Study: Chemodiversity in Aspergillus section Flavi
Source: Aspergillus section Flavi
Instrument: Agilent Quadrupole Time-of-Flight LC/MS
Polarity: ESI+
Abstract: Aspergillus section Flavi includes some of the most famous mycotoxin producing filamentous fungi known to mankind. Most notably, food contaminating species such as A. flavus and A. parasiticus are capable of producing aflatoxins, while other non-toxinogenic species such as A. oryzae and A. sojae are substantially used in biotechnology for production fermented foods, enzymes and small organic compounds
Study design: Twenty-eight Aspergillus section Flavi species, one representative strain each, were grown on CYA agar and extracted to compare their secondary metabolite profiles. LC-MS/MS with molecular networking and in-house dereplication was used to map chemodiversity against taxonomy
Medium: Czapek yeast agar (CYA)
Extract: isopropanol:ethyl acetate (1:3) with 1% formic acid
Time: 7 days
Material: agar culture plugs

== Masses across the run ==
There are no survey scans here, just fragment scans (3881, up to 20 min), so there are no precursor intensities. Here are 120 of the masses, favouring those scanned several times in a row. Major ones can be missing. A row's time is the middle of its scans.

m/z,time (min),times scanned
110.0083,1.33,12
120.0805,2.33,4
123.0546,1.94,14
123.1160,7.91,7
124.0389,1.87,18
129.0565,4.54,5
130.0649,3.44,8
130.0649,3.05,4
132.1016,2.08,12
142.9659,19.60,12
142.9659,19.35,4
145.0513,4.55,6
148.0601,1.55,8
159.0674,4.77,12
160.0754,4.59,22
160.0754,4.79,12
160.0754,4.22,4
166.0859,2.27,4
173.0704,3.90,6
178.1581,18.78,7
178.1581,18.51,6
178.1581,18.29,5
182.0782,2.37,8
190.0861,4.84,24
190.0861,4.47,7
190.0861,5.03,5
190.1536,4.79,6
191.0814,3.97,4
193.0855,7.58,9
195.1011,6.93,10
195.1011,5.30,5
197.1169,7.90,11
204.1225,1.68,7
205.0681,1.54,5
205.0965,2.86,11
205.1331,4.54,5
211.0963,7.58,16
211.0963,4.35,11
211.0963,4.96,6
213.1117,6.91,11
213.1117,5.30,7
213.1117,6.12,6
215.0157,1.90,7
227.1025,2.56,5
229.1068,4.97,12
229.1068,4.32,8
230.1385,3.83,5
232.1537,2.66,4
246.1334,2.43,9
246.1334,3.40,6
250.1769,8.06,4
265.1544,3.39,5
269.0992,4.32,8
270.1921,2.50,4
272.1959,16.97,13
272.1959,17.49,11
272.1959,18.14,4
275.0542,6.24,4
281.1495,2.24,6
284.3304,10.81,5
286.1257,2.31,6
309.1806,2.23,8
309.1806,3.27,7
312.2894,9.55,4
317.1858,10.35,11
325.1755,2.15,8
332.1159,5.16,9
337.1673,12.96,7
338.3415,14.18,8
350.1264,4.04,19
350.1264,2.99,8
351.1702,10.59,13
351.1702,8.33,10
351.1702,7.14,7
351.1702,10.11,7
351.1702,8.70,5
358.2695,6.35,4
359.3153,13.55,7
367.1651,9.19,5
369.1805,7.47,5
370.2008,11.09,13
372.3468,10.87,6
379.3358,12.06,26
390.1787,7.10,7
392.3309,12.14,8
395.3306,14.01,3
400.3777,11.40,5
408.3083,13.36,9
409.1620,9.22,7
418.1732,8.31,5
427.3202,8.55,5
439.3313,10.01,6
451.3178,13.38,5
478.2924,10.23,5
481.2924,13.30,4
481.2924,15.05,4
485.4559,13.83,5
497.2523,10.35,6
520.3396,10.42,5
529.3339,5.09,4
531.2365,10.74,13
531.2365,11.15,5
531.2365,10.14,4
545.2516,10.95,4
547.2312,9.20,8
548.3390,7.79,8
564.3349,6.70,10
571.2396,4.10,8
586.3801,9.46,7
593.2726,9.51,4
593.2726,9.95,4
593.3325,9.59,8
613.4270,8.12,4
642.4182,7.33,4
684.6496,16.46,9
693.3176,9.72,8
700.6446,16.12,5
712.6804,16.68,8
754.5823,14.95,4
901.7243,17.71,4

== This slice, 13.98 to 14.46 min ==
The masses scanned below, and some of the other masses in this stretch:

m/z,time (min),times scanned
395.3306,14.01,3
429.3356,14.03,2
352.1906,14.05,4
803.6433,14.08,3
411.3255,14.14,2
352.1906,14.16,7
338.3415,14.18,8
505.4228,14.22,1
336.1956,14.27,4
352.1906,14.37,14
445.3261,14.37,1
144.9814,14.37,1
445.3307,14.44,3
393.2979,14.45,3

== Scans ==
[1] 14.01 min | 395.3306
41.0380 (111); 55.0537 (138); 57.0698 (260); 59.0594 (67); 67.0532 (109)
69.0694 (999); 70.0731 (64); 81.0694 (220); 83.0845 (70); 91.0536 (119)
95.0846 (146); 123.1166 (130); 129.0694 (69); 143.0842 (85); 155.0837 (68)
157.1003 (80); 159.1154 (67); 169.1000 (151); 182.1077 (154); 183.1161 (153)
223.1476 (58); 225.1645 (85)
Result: C28H43O+; most likely C28H42O as [M+H]+. No structure assigned. Estimated probability 0.77.
Peak formulas, by exact mass:
- 41.0380: C3H5+
- 55.0537: C4H7+
- 57.0698: C4H9+
- 67.0532: C5H7+
- 69.0694: C5H9+
- 81.0694: C6H9+
- 83.0845: C6H11+
- 91.0536: C7H7+
- 95.0846: C7H11+
- 123.1166: C9H15+
- 129.0694: C10H9+
- 143.0842: C11H11+
- 157.1003: C12H13+
- 159.1154: C12H15+
- 169.1000: C13H13+
- 182.1077: C14H14+•
- 183.1161: C14H15+
- 223.1476: C17H19+
- 225.1645: C17H21+

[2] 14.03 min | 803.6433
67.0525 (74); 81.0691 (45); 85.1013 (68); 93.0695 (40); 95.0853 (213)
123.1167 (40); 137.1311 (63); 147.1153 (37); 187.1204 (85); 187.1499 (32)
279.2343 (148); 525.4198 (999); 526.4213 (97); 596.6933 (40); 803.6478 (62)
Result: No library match. No formula scored well. Low-mass fragments fit 95.0853 C7H11+, 85.1013 C6H13+.

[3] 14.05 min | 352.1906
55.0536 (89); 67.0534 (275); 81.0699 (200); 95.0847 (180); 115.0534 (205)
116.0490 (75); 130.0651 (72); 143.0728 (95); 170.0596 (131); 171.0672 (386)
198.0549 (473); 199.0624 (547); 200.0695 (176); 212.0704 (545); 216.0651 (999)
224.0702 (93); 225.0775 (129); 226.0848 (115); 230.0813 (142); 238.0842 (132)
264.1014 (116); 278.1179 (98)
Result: Ion formula probably C22H26NO3+. Estimated probability 0.81.
Peak formulas, by exact mass:
- 55.0536: C4H7+
- 67.0534: C5H7+
- 81.0699: C6H9+
- 95.0847: C7H11+
- 115.0534: C9H7+
- 116.0490: C8H6N+
- 130.0651: C9H8N+
- 170.0596: C11H8NO+
- 171.0672: C11H9NO+•
- 198.0549: C12H8NO2+
- 199.0624: C12H9NO2+•
- 200.0695: C12H10NO2+
- 212.0704: C13H10NO2+
- 216.0651: C12H10NO3+
- 224.0702: C14H10NO2+
- 225.0775: C14H11NO2+•
- 226.0848: C14H12NO2+
- 230.0813: C13H12NO3+
- 238.0842: C15H12NO2+
- 264.1014: C17H14NO2+
- 278.1179: C18H16NO2+

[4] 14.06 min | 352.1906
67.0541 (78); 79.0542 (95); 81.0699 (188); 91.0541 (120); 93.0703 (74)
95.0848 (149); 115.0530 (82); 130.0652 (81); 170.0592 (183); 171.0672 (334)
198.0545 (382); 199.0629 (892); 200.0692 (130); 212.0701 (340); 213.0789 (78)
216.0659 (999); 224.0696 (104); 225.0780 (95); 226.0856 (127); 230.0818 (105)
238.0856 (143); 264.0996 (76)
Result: Ion formula probably C22H26NO3+. Estimated probability 0.81.
Peak formulas, by exact mass:
- 67.0541: C5H7+
- 79.0542: C6H7+
- 81.0699: C6H9+
- 91.0541: C7H7+
- 93.0703: C7H9+
- 95.0848: C7H11+
- 115.0530: C9H7+
- 130.0652: C9H8N+
- 170.0592: C11H8NO+
- 171.0672: C11H9NO+•
- 198.0545: C12H8NO2+
- 199.0629: C12H9NO2+•
- 212.0701: C13H10NO2+
- 216.0659: C12H10NO3+
- 224.0696: C14H10NO2+
- 226.0856: C14H12NO2+
- 230.0818: C13H12NO3+
- 238.0856: C15H12NO2+
- 264.0996: C17H14NO2+

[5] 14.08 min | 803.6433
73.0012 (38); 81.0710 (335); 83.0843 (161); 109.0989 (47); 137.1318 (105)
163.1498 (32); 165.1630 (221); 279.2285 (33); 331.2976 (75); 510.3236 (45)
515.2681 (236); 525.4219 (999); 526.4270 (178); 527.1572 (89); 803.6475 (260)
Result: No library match. No formula scored well. Low-mass fragments fit 165.1630 C12H21+, 137.1318 C10H17+, 83.0843 C6H11+.

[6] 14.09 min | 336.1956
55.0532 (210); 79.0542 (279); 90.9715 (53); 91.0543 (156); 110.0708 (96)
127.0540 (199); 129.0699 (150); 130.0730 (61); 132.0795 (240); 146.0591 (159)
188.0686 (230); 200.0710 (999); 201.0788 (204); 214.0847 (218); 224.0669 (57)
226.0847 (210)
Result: C22H26NO2+; most likely C22H25NO2 as [M+H]+. No structure assigned. This scan alone may not settle the call. Estimated probability 0.88.
Peak formulas, by exact mass:
- 55.0532: C4H7+
- 79.0542: C6H7+
- 91.0543: C7H7+
- 127.0540: C10H7+
- 129.0699: C10H9+
- 132.0795: C9H10N+
- 146.0591: C9H8NO+
- 200.0710: C12H10NO2+
- 201.0788: C12H11NO2+•
- 214.0847: C13H12NO2+
- 226.0847: C14H12NO2+
Ranked candidates for C22H25NO2 [M+H]+:
- CC=CC1Oc2c(-c3ccccc3)c[nH]c(=O)c2C2C(C)CCCC12 33%
- CC1CCCC2C=CC(C)C3(C(=O)NC=C(c4ccccc4)C3=O)C12 11%
- CC=CC1Oc2c(-c3ccccc3)c[nH]c(=O)c2C2CC(C)CCC12 3%
- something else 53%

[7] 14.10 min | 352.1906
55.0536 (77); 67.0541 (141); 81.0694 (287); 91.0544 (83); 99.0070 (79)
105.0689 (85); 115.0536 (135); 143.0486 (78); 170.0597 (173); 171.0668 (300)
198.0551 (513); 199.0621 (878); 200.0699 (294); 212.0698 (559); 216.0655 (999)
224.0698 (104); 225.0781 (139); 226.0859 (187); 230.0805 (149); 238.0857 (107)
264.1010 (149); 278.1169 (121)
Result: Ion formula probably C22H26NO3+. Estimated probability 0.81.
Peak formulas, by exact mass:
- 55.0536: C4H7+
- 67.0541: C5H7+
- 81.0694: C6H9+
- 91.0544: C7H7+
- 99.0070: C4H3O3+
- 105.0689: C8H9+
- 115.0536: C9H7+
- 143.0486: C10H7O+
- 170.0597: C11H8NO+
- 171.0668: C11H9NO+•
- 198.0551: C12H8NO2+
- 199.0621: C12H9NO2+•
- 200.0699: C12H10NO2+
- 212.0698: C13H10NO2+
- 216.0655: C12H10NO3+
- 224.0698: C14H10NO2+
- 225.0781: C14H11NO2+•
- 226.0859: C14H12NO2+
- 230.0805: C13H12NO3+
- 238.0857: C15H12NO2+
- 264.1010: C17H14NO2+
- 278.1169: C18H16NO2+

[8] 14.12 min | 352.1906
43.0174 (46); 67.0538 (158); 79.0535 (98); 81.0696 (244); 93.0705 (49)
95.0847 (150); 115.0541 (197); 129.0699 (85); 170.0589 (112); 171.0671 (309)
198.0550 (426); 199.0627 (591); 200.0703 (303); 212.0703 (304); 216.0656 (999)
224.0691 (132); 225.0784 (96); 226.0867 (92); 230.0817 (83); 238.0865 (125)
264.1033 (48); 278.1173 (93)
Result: Ion formula probably C22H26NO3+. Estimated probability 0.81.
Peak formulas, by exact mass:
- 43.0174: C2H3O+
- 67.0538: C5H7+
- 79.0535: C6H7+
- 81.0696: C6H9+
- 93.0705: C7H9+
- 95.0847: C7H11+
- 115.0541: C9H7+
- 129.0699: C10H9+
- 170.0589: C11H8NO+
- 171.0671: C11H9NO+•
- 198.0550: C12H8NO2+
- 199.0627: C12H9NO2+•
- 200.0703: C12H10NO2+
- 212.0703: C13H10NO2+
- 216.0656: C12H10NO3+
- 224.0691: C14H10NO2+
- 226.0867: C14H12NO2+
- 230.0817: C13H12NO3+
- 238.0865: C15H12NO2+
- 278.1173: C18H16NO2+

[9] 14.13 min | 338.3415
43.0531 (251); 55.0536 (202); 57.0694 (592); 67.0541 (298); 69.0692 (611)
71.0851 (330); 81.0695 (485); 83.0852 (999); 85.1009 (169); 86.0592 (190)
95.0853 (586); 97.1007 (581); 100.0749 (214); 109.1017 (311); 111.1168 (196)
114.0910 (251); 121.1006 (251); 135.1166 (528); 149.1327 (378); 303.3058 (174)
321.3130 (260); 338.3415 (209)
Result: C22H44NO+; most likely C22H43NO as [M+H]+. No structure assigned. Estimated probability 0.92. Class: Fatty Acyls.
Peak formulas, by exact mass:
- 43.0531: C3H7+
- 55.0536: C4H7+
- 57.0694: C4H9+
- 67.0541: C5H7+
- 69.0692: C5H9+
- 71.0851: C5H11+
- 81.0695: C6H9+
- 83.0852: C6H11+
- 85.1009: C6H13+
- 86.0592: C4H8NO+
- 95.0853: C7H11+
- 97.1007: C7H13+
- 100.0749: C5H10NO+
- 109.1017: C8H13+
- 111.1168: C8H15+
- 114.0910: C6H12NO+
- 121.1006: C9H13+
- 135.1166: C10H15+
- 149.1327: C11H17+
- 303.3058: C22H39+
- 321.3130: C22H41O+
- 338.3415: C22H44NO+ (precursor)

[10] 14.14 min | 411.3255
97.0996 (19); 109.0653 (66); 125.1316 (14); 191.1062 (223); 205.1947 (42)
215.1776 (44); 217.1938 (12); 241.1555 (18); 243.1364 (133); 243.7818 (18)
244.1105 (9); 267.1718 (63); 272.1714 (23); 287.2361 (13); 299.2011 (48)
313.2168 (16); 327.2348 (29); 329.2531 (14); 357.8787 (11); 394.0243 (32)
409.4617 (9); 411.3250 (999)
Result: Ion formula probably C28H43O2+. Estimated probability 0.84.
Peak formulas, by exact mass:
- 109.0653: C7H9O+
- 125.1316: C9H17+
- 191.1062: C12H15O2+
- 205.1947: C15H25+
- 215.1776: C16H23+
- 217.1938: C16H25+
- 243.1364: C16H19O2+
- 287.2361: C20H31O+
- 299.2011: C20H27O2+
- 313.2168: C21H29O2+
- 411.3250: C28H43O2+ (precursor)
Ranked candidates:
- beta-Tocotrienol, CC(C)=CCCC(C)=CCCC(C)=CCCC1(C)CCc2c(C)c(O)cc(C)c2O1 as [M+H]+ 25%
- gamma-Tocotrienol, CC(C)=CCCC(C)=CCCC(C)=CCCC1(C)CCc2cc(O)c(C)c(C)c2O1 as [M+H]+ 6%
- CC(C)=CCCC(C)=CCCC(C)=CCCC1(C)CCc2c(cc(C)c(O)c2C)O1 as [M+H]+ 5%
- 3beta,5alpha-dihydroxyergosta-7,22-dien-6-one, CC(C)C(C)C=CC(C)C1CCC2C3=CC(=O)C4(O)CC(O)CCC4(C)C3CCC21C as [M+H-H2O]+ 4%
- something else 60%

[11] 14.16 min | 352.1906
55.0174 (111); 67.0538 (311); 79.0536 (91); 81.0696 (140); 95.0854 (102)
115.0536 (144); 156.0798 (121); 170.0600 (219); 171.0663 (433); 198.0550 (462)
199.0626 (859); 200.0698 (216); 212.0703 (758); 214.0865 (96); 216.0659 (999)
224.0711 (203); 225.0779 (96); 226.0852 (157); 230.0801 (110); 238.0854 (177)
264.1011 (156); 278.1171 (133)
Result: Ion formula probably C22H26NO3+. Estimated probability 0.81.
Peak formulas, by exact mass:
- 55.0174: C3H3O+
- 67.0538: C5H7+
- 79.0536: C6H7+
- 81.0696: C6H9+
- 95.0854: C7H11+
- 115.0536: C9H7+
- 156.0798: C11H10N+
- 170.0600: C11H8NO+
- 171.0663: C11H9NO+•
- 198.0550: C12H8NO2+
- 199.0626: C12H9NO2+•
- 200.0698: C12H10NO2+
- 212.0703: C13H10NO2+
- 214.0865: C13H12NO2+
- 216.0659: C12H10NO3+
- 224.0711: C14H10NO2+
- 226.0852: C14H12NO2+
- 230.0801: C13H12NO3+
- 238.0854: C15H12NO2+
- 264.1011: C17H14NO2+
- 278.1171: C18H16NO2+

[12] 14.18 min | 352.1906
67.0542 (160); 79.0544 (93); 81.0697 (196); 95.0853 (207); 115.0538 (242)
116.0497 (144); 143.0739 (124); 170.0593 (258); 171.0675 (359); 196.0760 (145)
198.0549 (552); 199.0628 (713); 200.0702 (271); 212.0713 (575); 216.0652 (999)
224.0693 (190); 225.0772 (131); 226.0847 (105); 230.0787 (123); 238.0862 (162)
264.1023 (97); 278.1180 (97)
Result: Ion formula probably C22H26NO3+. Estimated probability 0.81.
Peak formulas, by exact mass:
- 67.0542: C5H7+
- 79.0544: C6H7+
- 81.0697: C6H9+
- 95.0853: C7H11+
- 115.0538: C9H7+
- 116.0497: C8H6N+
- 170.0593: C11H8NO+
- 171.0675: C11H9NO+•
- 196.0760: C13H10NO+
- 198.0549: C12H8NO2+
- 199.0628: C12H9NO2+•
- 200.0702: C12H10NO2+
- 212.0713: C13H10NO2+
- 216.0652: C12H10NO3+
- 224.0693: C14H10NO2+
- 225.0772: C14H11NO2+•
- 226.0847: C14H12NO2+
- 238.0862: C15H12NO2+
- 264.1023: C17H14NO2+
- 278.1180: C18H16NO2+

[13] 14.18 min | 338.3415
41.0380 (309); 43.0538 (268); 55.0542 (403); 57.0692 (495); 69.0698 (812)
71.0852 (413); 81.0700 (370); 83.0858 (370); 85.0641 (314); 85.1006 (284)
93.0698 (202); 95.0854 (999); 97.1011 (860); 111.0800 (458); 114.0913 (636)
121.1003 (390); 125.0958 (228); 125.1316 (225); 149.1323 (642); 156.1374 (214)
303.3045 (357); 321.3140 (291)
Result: C22H44NO+; most likely C22H43NO as [M+H]+. No structure assigned. This scan alone may not settle the call. Estimated probability 0.90.
Peak formulas, by exact mass:
- 41.0380: C3H5+
- 43.0538: C3H7+
- 55.0542: C4H7+
- 57.0692: C4H9+
- 69.0698: C5H9+
- 71.0852: C5H11+
- 81.0700: C6H9+
- 83.0858: C6H11+
- 85.0641: C5H9O+
- 85.1006: C6H13+
- 93.0698: C7H9+
- 95.0854: C7H11+
- 97.1011: C7H13+
- 111.0800: C7H11O+
- 114.0913: C6H12NO+
- 121.1003: C9H13+
- 125.0958: C8H13O+
- 125.1316: C9H17+
- 149.1323: C11H17+
- 156.1374: C9H18NO+
- 303.3045: C22H39+
- 321.3140: C22H41O+

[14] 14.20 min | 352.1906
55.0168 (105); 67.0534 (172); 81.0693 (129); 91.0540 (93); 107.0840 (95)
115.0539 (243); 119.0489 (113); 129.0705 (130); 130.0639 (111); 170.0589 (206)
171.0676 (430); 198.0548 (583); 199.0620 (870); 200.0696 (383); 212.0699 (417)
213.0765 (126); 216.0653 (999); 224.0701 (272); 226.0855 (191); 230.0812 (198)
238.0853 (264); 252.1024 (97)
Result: Ion formula probably C22H26NO3+. Estimated probability 0.81.
Peak formulas, by exact mass:
- 55.0168: C3H3O+
- 67.0534: C5H7+
- 81.0693: C6H9+
- 91.0540: C7H7+
- 115.0539: C9H7+
- 119.0489: C8H7O+
- 129.0705: C10H9+
- 130.0639: C9H8N+
- 170.0589: C11H8NO+
- 171.0676: C11H9NO+•
- 198.0548: C12H8NO2+
- 199.0620: C12H9NO2+•
- 200.0696: C12H10NO2+
- 212.0699: C13H10NO2+
- 213.0765: C13H11NO2+•
- 216.0653: C12H10NO3+
- 224.0701: C14H10NO2+
- 226.0855: C14H12NO2+
- 230.0812: C13H12NO3+
- 238.0853: C15H12NO2+
- 252.1024: C16H14NO2+

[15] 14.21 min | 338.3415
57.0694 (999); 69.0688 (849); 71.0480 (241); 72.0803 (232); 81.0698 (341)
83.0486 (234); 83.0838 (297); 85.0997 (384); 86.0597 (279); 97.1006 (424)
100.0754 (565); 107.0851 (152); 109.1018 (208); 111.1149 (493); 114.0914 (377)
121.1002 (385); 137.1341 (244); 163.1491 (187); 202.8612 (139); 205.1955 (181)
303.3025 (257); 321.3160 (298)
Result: A weak lead: FA 22:1 amide, C22H43NO, [M+H]+. Estimated probability 0.59.
Peak formulas, by exact mass:
- 57.0694: C4H9+
- 69.0688: C5H9+
- 71.0480: C4H7O+
- 72.0803: C4H10N+
- 81.0698: C6H9+
- 83.0486: C5H7O+
- 86.0597: C4H8NO+
- 97.1006: C7H13+
- 100.0754: C5H10NO+
- 107.0851: C8H11+
- 109.1018: C8H13+
- 114.0914: C6H12NO+
- 121.1002: C9H13+
- 303.3025: C22H39+
- 321.3160: C22H41O+

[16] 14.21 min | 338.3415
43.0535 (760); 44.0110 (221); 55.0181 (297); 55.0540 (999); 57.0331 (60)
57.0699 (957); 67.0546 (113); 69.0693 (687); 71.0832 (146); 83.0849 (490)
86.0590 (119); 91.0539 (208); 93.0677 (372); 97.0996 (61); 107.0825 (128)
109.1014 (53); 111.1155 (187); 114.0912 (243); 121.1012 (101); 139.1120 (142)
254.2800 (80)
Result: C22H44NO+; most likely C22H43NO as [M+H]+. No structure assigned. Estimated probability 0.90. Class: Fatty Acyls.
Peak formulas, by exact mass:
- 43.0535: C3H7+
- 55.0181: C3H3O+
- 55.0540: C4H7+
- 57.0331: C3H5O+
- 57.0699: C4H9+
- 67.0546: C5H7+
- 69.0693: C5H9+
- 83.0849: C6H11+
- 86.0590: C4H8NO+
- 91.0539: C7H7+
- 109.1014: C8H13+
- 111.1155: C8H15+
- 114.0912: C6H12NO+
- 121.1012: C9H13+
- 139.1120: C9H15O+

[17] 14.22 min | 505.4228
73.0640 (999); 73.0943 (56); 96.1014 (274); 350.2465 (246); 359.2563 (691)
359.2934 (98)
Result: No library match. Ranked ion formulas (unconfirmed): C32H57O4+, score 0.38.

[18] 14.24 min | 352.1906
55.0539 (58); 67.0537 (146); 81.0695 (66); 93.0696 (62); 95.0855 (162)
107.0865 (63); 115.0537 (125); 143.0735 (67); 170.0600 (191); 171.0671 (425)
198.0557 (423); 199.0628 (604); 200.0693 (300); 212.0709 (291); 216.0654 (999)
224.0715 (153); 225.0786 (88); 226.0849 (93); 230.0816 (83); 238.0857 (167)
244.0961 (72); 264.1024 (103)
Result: Ion formula probably C22H26NO3+. Estimated probability 0.81.
Peak formulas, by exact mass:
- 55.0539: C4H7+
- 67.0537: C5H7+
- 81.0695: C6H9+
- 93.0696: C7H9+
- 95.0855: C7H11+
- 115.0537: C9H7+
- 170.0600: C11H8NO+
- 171.0671: C11H9NO+•
- 198.0557: C12H8NO2+
- 199.0628: C12H9NO2+•
- 200.0693: C12H10NO2+
- 212.0709: C13H10NO2+
- 216.0654: C12H10NO3+
- 224.0715: C14H10NO2+
- 226.0849: C14H12NO2+
- 230.0816: C13H12NO3+
- 238.0857: C15H12NO2+
- 244.0961: C14H14NO3+
- 264.1024: C17H14NO2+

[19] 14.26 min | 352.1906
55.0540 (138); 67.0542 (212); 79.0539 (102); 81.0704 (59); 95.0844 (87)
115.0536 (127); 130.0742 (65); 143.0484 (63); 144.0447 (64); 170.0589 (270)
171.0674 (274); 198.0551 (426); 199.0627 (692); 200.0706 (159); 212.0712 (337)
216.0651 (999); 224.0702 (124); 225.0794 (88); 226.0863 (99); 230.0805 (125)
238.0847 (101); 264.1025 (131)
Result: Ion formula probably C22H26NO3+. Estimated probability 0.81.
Peak formulas, by exact mass:
- 55.0540: C4H7+
- 67.0542: C5H7+
- 79.0539: C6H7+
- 81.0704: C6H9+
- 95.0844: C7H11+
- 115.0536: C9H7+
- 143.0484: C10H7O+
- 144.0447: C9H6NO+
- 170.0589: C11H8NO+
- 171.0674: C11H9NO+•
- 198.0551: C12H8NO2+
- 199.0627: C12H9NO2+•
- 200.0706: C12H10NO2+
- 212.0712: C13H10NO2+
- 216.0651: C12H10NO3+
- 224.0702: C14H10NO2+
- 226.0863: C14H12NO2+
- 230.0805: C13H12NO3+
- 238.0847: C15H12NO2+
- 264.1025: C17H14NO2+

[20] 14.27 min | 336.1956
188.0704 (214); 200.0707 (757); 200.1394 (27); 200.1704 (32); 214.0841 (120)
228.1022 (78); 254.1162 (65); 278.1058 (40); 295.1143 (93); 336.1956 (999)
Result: Tentatively CC=CC1Oc2c(-c3ccccc3)c[nH]c(=O)c2C2C(C)CCCC12 (C22H25NO2, [M+H]+). Estimated probability 0.56.
Peak formulas, by exact mass:
- 188.0704: C11H10NO2+
- 200.0707: C12H10NO2+
- 228.1022: C14H14NO2+
- 254.1162: C16H16NO2+
- 336.1956: C22H26NO2+ (precursor)
Ranked candidates for C22H25NO2 [M+H]+:
- CC=CC1Oc2c(-c3ccccc3)c[nH]c(=O)c2C2C(C)CCCC12 56%
- CC1CCCC2C=CC(C)C3(C(=O)NC=C(c4ccccc4)C3=O)C12 3%
- something else 41%

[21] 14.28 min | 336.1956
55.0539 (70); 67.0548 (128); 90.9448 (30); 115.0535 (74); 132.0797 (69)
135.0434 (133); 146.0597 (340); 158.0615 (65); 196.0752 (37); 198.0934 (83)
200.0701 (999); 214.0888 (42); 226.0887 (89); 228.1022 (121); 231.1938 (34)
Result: Tentatively CC=CC1Oc2c(-c3ccccc3)c[nH]c(=O)c2C2C(C)CCCC12 or a related isomer (C22H25NO2, [M+H]+). Estimated probability 0.50.
Peak formulas, by exact mass:
- 55.0539: C4H7+
- 67.0548: C5H7+
- 115.0535: C9H7+
- 132.0797: C9H10N+
- 135.0434: C8H7O2+
- 146.0597: C9H8NO+
- 200.0701: C12H10NO2+
- 228.1022: C14H14NO2+
Ranked candidates for C22H25NO2 [M+H]+:
- CC=CC1Oc2c(-c3ccccc3)c[nH]c(=O)c2C2C(C)CCCC12 33%
- CC1CCCC2C=CC(C)C3(C(=O)NC=C(c4ccccc4)C3=O)C12 13%
- CC=CC1Oc2c(-c3ccccc3)c[nH]c(=O)c2C2CC(C)CCC12 3%
- C=C1CC(C)CC2(C)C(C)Oc3c(-c4ccccc4)c[nH]c(=O)c3C12 (in silico) 3%
- something else 48%

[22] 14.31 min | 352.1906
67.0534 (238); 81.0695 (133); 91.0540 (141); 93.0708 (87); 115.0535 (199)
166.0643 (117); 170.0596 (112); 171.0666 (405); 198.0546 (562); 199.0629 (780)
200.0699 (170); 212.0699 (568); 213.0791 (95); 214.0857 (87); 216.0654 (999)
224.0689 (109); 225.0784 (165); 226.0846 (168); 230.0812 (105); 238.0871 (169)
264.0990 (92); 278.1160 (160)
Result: Ion formula probably C22H26NO3+. Estimated probability 0.81.
Peak formulas, by exact mass:
- 67.0534: C5H7+
- 81.0695: C6H9+
- 91.0540: C7H7+
- 115.0535: C9H7+
- 166.0643: C12H8N+
- 170.0596: C11H8NO+
- 171.0666: C11H9NO+•
- 198.0546: C12H8NO2+
- 199.0629: C12H9NO2+•
- 200.0699: C12H10NO2+
- 212.0699: C13H10NO2+
- 214.0857: C13H12NO2+
- 216.0654: C12H10NO3+
- 224.0689: C14H10NO2+
- 225.0784: C14H11NO2+•
- 226.0846: C14H12NO2+
- 230.0812: C13H12NO3+
- 238.0871: C15H12NO2+
- 278.1160: C18H16NO2+

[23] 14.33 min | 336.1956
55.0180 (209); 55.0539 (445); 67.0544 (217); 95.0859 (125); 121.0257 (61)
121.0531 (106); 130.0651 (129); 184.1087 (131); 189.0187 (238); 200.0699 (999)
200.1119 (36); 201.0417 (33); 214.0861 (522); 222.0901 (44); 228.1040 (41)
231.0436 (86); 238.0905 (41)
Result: Tentatively CC=CC1Oc2c(-c3ccccc3)c[nH]c(=O)c2C2C(C)CCCC12 or a related isomer (C22H25NO2, [M+H]+). This scan alone may not settle the call. Estimated probability 0.50.
Peak formulas, by exact mass:
- 55.0180: C3H3O+
- 55.0539: C4H7+
- 67.0544: C5H7+
- 95.0859: C7H11+
- 130.0651: C9H8N+
- 200.0699: C12H10NO2+
- 214.0861: C13H12NO2+
- 222.0901: C15H12NO+
Ranked candidates for C22H25NO2 [M+H]+:
- CC=CC1Oc2c(-c3ccccc3)c[nH]c(=O)c2C2C(C)CCCC12 33%
- CC1CCCC2C=CC(C)C3(C(=O)NC=C(c4ccccc4)C3=O)C12 11%
- CC=CC1Oc2c(-c3ccccc3)c[nH]c(=O)c2C2CC(C)CCC12 3%
- something else 53%

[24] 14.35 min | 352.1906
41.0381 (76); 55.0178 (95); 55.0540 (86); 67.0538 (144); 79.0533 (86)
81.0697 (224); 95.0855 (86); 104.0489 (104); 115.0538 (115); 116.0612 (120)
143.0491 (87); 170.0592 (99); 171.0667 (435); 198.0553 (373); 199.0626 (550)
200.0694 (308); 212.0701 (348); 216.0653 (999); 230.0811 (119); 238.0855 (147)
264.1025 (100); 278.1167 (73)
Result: Ion formula probably C22H26NO3+. Estimated probability 0.81.
Peak formulas, by exact mass:
- 41.0381: C3H5+
- 55.0178: C3H3O+
- 55.0540: C4H7+
- 67.0538: C5H7+
- 79.0533: C6H7+
- 81.0697: C6H9+
- 95.0855: C7H11+
- 104.0489: C7H6N+
- 115.0538: C9H7+
- 116.0612: C9H8+•
- 143.0491: C10H7O+
- 170.0592: C11H8NO+
- 171.0667: C11H9NO+•
- 198.0553: C12H8NO2+
- 199.0626: C12H9NO2+•
- 200.0694: C12H10NO2+
- 212.0701: C13H10NO2+
- 216.0653: C12H10NO3+
- 230.0811: C13H12NO3+
- 238.0855: C15H12NO2+
- 264.1025: C17H14NO2+
- 278.1167: C18H16NO2+

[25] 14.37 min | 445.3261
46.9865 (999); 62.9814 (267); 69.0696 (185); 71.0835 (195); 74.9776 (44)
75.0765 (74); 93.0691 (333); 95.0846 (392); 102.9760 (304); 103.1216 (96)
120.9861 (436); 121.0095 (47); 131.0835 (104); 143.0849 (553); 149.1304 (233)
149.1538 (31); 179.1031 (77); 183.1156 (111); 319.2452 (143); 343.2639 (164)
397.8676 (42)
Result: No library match. No formula scored well. Low-mass fragments fit 143.0849 C11H11+, 103.1216 C5H15N2+, 95.0846 C7H11+, 93.0691 C7H9+, 69.0696 C5H9+.

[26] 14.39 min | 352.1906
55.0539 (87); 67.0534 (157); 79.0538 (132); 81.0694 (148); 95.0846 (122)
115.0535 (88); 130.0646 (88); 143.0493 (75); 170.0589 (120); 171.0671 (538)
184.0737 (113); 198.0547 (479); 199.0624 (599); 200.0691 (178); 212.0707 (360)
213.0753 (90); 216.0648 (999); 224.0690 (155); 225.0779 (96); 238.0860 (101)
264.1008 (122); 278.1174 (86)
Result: Ion formula probably C22H26NO3+. Estimated probability 0.81.
Peak formulas, by exact mass:
- 55.0539: C4H7+
- 67.0534: C5H7+
- 79.0538: C6H7+
- 81.0694: C6H9+
- 95.0846: C7H11+
- 115.0535: C9H7+
- 130.0646: C9H8N+
- 143.0493: C10H7O+
- 170.0589: C11H8NO+
- 171.0671: C11H9NO+•
- 198.0547: C12H8NO2+
- 199.0624: C12H9NO2+•
- 200.0691: C12H10NO2+
- 212.0707: C13H10NO2+
- 216.0648: C12H10NO3+
- 224.0690: C14H10NO2+
- 238.0860: C15H12NO2+
- 264.1008: C17H14NO2+
- 278.1174: C18H16NO2+

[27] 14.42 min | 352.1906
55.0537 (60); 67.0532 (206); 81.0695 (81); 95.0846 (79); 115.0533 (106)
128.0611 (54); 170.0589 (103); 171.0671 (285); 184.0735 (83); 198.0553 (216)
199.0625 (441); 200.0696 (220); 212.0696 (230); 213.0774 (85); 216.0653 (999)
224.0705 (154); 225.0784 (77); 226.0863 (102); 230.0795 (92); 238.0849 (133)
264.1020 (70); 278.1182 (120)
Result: Ion formula probably C22H26NO3+. Estimated probability 0.81.
Peak formulas, by exact mass:
- 55.0537: C4H7+
- 67.0532: C5H7+
- 81.0695: C6H9+
- 95.0846: C7H11+
- 115.0533: C9H7+
- 170.0589: C11H8NO+
- 171.0671: C11H9NO+•
- 198.0553: C12H8NO2+
- 199.0625: C12H9NO2+•
- 200.0696: C12H10NO2+
- 212.0696: C13H10NO2+
- 216.0653: C12H10NO3+
- 224.0705: C14H10NO2+
- 226.0863: C14H12NO2+
- 230.0795: C13H12NO3+
- 238.0849: C15H12NO2+
- 264.1020: C17H14NO2+
- 278.1182: C18H16NO2+

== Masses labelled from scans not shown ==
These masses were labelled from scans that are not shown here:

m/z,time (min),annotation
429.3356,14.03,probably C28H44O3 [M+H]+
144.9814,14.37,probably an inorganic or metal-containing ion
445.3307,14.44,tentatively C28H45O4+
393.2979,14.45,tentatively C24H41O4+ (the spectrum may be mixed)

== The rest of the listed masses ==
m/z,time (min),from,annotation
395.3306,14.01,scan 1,probably C28H42O [M+H]+
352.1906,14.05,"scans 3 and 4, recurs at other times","tentatively C22H26NO3+ (perhaps background, or a peak's tail)"
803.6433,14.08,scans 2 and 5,unknown
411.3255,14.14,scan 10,tentatively C28H43O2+
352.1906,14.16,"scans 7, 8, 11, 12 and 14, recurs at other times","tentatively C22H26NO3+ (perhaps background, or a peak's tail)"
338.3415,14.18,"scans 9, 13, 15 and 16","tentatively FA 22:1 amide, C22H43NO [M+H]+, usually a lab contaminant"
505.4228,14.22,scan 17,unknown
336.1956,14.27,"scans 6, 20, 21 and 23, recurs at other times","tentatively CC=CC1Oc2c(-c3ccccc3)c[nH]c(=O)c2C2C(C)CCCC12, C22H25NO2 [M+H]+ (perhaps background, or a peak's tail)"
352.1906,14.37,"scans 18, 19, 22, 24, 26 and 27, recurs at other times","tentatively C22H26NO3+ (perhaps background, or a peak's tail)"
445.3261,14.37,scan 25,unknown